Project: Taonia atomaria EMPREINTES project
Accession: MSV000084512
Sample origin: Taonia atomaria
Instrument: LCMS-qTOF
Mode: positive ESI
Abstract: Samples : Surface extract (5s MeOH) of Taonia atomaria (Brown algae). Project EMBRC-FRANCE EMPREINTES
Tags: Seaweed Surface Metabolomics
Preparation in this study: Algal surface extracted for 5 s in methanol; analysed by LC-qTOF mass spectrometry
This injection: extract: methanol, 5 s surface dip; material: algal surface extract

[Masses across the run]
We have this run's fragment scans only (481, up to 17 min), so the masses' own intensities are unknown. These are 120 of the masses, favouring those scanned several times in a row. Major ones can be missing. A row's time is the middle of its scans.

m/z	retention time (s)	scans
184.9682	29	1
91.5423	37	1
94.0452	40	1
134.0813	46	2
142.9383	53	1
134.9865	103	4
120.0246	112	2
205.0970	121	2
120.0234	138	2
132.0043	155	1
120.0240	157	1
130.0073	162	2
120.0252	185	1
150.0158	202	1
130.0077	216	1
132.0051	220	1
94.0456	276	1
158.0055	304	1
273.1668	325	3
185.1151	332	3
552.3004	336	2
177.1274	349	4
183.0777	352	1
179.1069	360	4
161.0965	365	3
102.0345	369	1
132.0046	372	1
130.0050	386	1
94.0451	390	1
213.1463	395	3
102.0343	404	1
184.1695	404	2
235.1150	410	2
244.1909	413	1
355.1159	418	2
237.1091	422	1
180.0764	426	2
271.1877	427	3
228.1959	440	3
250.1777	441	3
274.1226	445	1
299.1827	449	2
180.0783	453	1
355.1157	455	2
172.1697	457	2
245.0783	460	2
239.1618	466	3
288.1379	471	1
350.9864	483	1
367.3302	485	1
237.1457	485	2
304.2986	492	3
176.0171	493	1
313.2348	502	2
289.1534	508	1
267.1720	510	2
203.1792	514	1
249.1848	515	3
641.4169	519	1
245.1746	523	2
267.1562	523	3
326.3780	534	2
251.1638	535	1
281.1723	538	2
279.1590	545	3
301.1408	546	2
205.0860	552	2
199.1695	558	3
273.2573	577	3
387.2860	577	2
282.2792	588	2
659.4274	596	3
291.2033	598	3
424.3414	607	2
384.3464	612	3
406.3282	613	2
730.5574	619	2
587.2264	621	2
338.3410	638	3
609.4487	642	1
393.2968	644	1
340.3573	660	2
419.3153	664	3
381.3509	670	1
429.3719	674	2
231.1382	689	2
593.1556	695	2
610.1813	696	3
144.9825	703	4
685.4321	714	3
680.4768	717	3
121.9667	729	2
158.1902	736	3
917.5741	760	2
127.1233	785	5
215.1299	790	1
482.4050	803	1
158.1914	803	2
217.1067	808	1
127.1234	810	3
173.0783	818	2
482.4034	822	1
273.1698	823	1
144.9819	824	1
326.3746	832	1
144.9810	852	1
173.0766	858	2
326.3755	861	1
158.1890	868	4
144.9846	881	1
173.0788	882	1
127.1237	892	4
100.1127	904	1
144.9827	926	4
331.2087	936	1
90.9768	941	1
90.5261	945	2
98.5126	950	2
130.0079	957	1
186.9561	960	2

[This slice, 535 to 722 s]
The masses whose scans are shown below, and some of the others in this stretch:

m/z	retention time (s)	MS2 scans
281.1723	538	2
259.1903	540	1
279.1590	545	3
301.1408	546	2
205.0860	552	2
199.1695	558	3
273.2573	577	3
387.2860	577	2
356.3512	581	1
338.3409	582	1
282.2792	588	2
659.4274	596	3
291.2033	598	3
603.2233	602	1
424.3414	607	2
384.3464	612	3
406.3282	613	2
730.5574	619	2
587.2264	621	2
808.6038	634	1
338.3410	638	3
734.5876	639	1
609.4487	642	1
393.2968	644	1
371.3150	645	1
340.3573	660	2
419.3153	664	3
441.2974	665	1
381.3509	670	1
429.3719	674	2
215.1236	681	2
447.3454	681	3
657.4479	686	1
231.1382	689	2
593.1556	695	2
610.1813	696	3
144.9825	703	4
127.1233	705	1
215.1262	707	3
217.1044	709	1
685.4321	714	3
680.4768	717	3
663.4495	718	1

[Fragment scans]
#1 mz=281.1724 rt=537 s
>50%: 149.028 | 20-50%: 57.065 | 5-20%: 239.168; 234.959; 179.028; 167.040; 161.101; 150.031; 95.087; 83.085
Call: Tentative composition C16H25O4+. This spectrum alone may not be enough to confirm it. Much of the strong signal is not assigned to this ion.

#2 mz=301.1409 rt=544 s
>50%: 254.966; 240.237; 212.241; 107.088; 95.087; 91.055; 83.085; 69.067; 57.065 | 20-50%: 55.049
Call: Tentative composition C16H22NaO4+. This scan alone may not settle the call. Much of the strong signal is not assigned to this ion.

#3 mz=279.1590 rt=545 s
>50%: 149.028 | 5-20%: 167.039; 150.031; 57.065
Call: Tentative composition C16H23O4+. This scan alone may not settle the call. Much of the strong signal is not assigned to this ion.

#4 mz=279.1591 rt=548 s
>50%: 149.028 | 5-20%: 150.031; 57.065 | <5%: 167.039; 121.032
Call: Tentative composition C16H23O4+. This scan alone may not settle the call. Much of the strong signal is not assigned to this ion.

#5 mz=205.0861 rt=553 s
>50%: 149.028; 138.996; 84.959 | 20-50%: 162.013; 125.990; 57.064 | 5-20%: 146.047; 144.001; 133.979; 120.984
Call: Tentative composition C12H13O3+. Much of the strong signal is not assigned to this ion.

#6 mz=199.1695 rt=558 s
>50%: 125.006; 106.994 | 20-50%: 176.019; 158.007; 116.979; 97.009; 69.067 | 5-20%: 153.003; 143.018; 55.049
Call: Tentative composition C12H23O2+. This scan alone may not settle the call. Much of the strong signal is not assigned to this ion.

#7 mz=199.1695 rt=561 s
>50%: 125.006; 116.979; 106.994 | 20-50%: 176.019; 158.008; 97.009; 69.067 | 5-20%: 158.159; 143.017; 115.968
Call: Tentative composition C12H23O2+. This scan alone may not settle the call. Much of the strong signal is not assigned to this ion.

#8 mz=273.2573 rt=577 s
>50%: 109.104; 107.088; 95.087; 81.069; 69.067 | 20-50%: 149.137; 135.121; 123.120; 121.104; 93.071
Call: Tentative composition C20H33+. This scan alone may not settle the call. Much of the strong signal is not assigned to this ion.

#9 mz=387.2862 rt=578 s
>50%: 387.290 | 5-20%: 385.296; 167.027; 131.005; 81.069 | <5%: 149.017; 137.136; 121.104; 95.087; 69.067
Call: Small ions: 95.087 C7H11+. No formula scored well. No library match.

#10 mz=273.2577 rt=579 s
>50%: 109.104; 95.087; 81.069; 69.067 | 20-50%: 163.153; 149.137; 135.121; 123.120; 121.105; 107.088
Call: Tentative composition C20H33+. This scan alone may not settle the call. Much of the strong signal is not assigned to this ion.

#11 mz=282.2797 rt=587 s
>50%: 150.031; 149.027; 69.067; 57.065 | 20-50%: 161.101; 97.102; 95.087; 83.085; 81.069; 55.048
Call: Ion C18H36NO+, likely [M+H]+ of C18H35NO; structure open. Much of the strong signal is not assigned to this ion.

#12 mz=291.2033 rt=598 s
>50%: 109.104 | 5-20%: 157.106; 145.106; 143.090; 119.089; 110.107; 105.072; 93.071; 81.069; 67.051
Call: Small ions: 93.071 C7H9+. No formula scored well. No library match.

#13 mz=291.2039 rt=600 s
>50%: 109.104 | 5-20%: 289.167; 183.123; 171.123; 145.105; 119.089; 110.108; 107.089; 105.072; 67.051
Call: No formula scored well. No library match.

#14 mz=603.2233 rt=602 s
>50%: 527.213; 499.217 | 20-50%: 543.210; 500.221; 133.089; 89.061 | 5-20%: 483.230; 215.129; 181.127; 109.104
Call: Small ions: 89.061 C4H9O2+. Often a marker: 89.061 (polyethylene glycol unit); isomers are possible. No formula scored well. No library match.

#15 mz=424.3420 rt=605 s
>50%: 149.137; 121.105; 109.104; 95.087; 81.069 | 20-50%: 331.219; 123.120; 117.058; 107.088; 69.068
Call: Tentative composition C25H46NO4+. This scan alone may not settle the call. Much of the strong signal is not assigned to this ion.

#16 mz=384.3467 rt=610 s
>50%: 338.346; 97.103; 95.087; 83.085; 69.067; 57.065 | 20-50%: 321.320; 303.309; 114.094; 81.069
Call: Ion formula C23H46NO3+; adduct and structure open. This scan alone may not settle the call. Much of the strong signal is not assigned to this ion.

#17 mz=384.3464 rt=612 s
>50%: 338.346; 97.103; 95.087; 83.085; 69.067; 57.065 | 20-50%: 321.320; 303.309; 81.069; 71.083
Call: Ion formula C23H46NO3+; adduct and structure open. This scan alone may not settle the call. Much of the strong signal is not assigned to this ion.

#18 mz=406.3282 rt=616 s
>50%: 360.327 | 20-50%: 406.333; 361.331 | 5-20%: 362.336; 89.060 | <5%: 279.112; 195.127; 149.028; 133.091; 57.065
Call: Ion formula C23H45NNaO3+; adduct and structure open. Another ion of the same compound would help confirm this.

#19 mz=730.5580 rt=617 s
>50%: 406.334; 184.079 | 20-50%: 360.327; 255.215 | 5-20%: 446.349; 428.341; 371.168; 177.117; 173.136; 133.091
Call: Tentative composition C44H76NO7+.
Assigned peaks: 360.327 = C24H42NO+ | 406.334 = C25H44NO3+ | 428.341 = C24H46NO5+ | 446.349 = C24H48NO6+

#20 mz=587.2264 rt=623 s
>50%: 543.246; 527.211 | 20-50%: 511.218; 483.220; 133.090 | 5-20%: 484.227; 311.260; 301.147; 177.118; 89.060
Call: Precursor loses C2H4O2 to 527.211. Small ions: 89.060 C4H9O2+. Often a marker: 89.060 (polyethylene glycol unit); isomers are possible. No formula scored well. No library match.

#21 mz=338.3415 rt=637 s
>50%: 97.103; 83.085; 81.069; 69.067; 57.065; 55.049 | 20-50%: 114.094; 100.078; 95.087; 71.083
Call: Ion formula C22H44NO+; adduct and structure open. Much of the strong signal is not assigned to this ion.

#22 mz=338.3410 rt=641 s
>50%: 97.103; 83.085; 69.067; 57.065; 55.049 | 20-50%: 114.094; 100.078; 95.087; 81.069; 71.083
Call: Ion formula C22H44NO+; adduct and structure open. Much of the strong signal is not assigned to this ion.

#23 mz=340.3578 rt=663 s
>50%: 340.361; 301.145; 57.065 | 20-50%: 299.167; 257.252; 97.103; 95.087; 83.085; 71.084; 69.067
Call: Small ions: 83.085 C6H11+. No formula scored well. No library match.

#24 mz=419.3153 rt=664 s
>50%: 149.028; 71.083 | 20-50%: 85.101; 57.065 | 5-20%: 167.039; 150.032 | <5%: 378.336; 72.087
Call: Tentative composition C26H43O4+. This scan alone may not settle the call. Much of the strong signal is not assigned to this ion.

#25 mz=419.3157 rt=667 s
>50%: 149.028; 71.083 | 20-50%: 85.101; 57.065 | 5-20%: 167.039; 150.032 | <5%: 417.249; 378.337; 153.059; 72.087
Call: Tentative composition C26H43O4+. This scan alone may not settle the call. Much of the strong signal is not assigned to this ion.

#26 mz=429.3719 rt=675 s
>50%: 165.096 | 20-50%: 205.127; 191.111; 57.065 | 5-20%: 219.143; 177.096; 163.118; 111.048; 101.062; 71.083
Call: Tentative composition C29H49O2+. Much of the strong signal is not assigned to this ion.

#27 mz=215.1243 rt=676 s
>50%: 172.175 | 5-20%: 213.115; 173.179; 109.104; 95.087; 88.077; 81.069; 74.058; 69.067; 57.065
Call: Precursor loses C6H10O4 to 69.067. Small ions: 95.087 C7H11+. No formula scored well. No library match.

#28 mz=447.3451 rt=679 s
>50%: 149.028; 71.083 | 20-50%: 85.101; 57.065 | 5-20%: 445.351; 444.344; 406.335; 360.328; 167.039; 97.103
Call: Ion C28H47O4+, likely [M+H]+ of C28H46O4; structure open. Much of the strong signal is not assigned to this ion.

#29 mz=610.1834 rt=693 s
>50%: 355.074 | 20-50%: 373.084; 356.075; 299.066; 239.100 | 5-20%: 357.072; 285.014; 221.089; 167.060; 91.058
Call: Likely siloxane background ion. Estimated probability 0.95.

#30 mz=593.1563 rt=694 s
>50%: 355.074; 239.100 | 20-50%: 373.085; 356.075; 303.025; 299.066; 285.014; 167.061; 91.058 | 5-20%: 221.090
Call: Likely siloxane background ion. Estimated probability 0.95.

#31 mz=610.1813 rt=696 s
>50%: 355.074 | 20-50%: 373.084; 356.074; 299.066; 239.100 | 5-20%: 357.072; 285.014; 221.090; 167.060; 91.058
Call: Likely siloxane background ion. Estimated probability 0.95.

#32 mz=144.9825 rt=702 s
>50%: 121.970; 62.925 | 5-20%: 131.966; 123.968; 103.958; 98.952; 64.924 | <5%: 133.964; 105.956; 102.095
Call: Likely inorganic or metal-containing ion. Estimated probability 0.80.

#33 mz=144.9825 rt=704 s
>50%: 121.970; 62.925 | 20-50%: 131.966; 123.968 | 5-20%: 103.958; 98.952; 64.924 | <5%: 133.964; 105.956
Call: Likely inorganic or metal-containing ion. Estimated probability 0.80.

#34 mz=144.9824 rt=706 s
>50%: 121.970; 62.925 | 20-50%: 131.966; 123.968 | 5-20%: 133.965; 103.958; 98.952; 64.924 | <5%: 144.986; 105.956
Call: Likely inorganic or metal-containing ion. Estimated probability 0.80.

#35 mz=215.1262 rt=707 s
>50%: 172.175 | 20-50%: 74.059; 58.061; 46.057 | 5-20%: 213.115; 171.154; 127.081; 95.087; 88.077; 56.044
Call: No formula scored well. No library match.

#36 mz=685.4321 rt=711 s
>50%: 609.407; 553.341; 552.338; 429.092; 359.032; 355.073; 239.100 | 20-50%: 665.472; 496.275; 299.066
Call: Tentative composition C42H63NaO4P+. Another ion of the same compound would help confirm this.

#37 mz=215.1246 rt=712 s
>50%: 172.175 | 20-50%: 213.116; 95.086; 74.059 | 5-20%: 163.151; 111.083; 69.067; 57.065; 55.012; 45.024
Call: Precursor loses C6H10O4 to 69.067. No formula scored well. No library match.

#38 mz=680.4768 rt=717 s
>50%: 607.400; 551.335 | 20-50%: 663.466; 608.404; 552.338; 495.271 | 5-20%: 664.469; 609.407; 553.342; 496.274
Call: Tentative composition C42H67NO4P+. Much of the strong signal is not assigned to this ion.

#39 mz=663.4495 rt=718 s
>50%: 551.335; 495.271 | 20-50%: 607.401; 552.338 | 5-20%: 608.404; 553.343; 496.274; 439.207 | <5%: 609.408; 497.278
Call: Likely Tris(2,4-di-tert-butylphenyl)phosphate, CC(C)(C)c1ccc(OP(=O)(Oc2ccc(C(C)(C)C)cc2C(C)(C)C)Oc2ccc(C(C)(C)C)cc2C(C)(C)C)c(C(C)(C)C)c1 (C42H63O4P, [M+H]+). Much of the strong signal is not assigned to this ion.

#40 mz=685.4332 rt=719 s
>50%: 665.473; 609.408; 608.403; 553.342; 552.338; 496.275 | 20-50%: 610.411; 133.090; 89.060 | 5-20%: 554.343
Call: Appears at about the same time as scan 39, and together they fit one molecule, C42H63O4P, as [M+H]+ there and [M+Na]+ here. Likely Tris(2,4-di-tert-butylphenyl)phosphate, CC(C)(C)c1ccc(OP(=O)(Oc2ccc(C(C)(C)C)cc2C(C)(C)C)Oc2ccc(C(C)(C)C)cc2C(C)(C)C)c(C(C)(C)C)c1 (C42H63O4P, [M+Na]+). Another ion of the same compound would help confirm this. Estimated probability 0.71.

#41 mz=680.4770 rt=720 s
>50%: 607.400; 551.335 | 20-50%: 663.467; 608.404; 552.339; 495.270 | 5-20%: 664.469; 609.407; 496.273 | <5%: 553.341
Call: Elutes with scan 39, and the two masses fit one molecule, C42H63O4P, as [M+H]+ there and [M+NH4]+ here. The ion is then C42H67NO4P+.

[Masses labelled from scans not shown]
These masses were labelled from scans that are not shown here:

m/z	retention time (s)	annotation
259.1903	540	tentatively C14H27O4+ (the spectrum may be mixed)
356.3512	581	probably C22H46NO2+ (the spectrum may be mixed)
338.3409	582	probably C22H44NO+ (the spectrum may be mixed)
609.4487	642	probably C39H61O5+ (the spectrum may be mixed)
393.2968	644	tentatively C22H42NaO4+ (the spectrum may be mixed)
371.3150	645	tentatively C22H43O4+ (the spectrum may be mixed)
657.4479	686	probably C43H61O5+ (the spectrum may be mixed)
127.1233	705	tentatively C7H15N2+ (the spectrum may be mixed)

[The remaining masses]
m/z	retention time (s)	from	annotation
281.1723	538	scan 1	tentatively C16H25O4+ (the spectrum may be mixed)
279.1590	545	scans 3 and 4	tentatively C16H23O4+ (the spectrum may be mixed)
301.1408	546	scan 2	tentatively C16H22NaO4+ (the spectrum may be mixed)
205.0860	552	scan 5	tentatively C12H13O3+ (the spectrum may be mixed)
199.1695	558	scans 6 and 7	tentatively C12H23O2+ (the spectrum may be mixed)
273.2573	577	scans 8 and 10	tentatively C20H33+ (the spectrum may be mixed)
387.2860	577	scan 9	no label
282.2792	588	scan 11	probably C18H35NO [M+H]+ (the spectrum may be mixed)
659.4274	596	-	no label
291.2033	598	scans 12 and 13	no label
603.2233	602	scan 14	no label
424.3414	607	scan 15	tentatively C25H46NO4+ (the spectrum may be mixed)
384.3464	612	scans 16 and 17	probably C23H46NO3+ (the spectrum may be mixed)
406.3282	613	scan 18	probably C23H45NNaO3+
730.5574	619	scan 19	tentatively C44H76NO7+
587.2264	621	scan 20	no label
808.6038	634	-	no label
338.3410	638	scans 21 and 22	probably C22H44NO+ (the spectrum may be mixed)
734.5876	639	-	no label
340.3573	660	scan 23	no label
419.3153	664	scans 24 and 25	tentatively C26H43O4+ (the spectrum may be mixed)
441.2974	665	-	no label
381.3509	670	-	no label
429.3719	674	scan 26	tentatively C29H49O2+ (the spectrum may be mixed)
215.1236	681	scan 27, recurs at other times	no label (perhaps background, or a peak's tail)
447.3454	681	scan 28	probably C28H46O4 [M+H]+ (the spectrum may be mixed)
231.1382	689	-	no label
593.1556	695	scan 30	probably a siloxane background ion
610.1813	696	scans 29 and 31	probably a siloxane background ion
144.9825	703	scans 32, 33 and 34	probably an inorganic or metal-containing ion
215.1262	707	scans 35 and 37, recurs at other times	no label (perhaps background, or a peak's tail)
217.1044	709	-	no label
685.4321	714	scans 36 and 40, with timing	probably [M+Na]+ of the molecule that gives 663.4495 (likely Tris(2,4-di-tert-butylphenyl)phosphate), usually a lab contaminant
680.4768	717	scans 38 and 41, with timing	probably [M+NH4]+ of the molecule that gives 663.4495 (likely Tris(2,4-di-tert-butylphenyl)phosphate), usually a lab contaminant
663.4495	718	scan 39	likely Tris(2,4-di-tert-butylphenyl)phosphate, C42H63O4P [M+H]+ (the spectrum may be mixed), usually a lab contaminant

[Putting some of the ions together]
- At 718 s, 3 masses probably come from one molecule, likely Tris(2,4-di-tert-butylphenyl)phosphate (C42H63O4P), usually a lab contaminant: 663.4495 [M+H]+, 685.4321 [M+Na]+ and 680.4768 [M+NH4]+.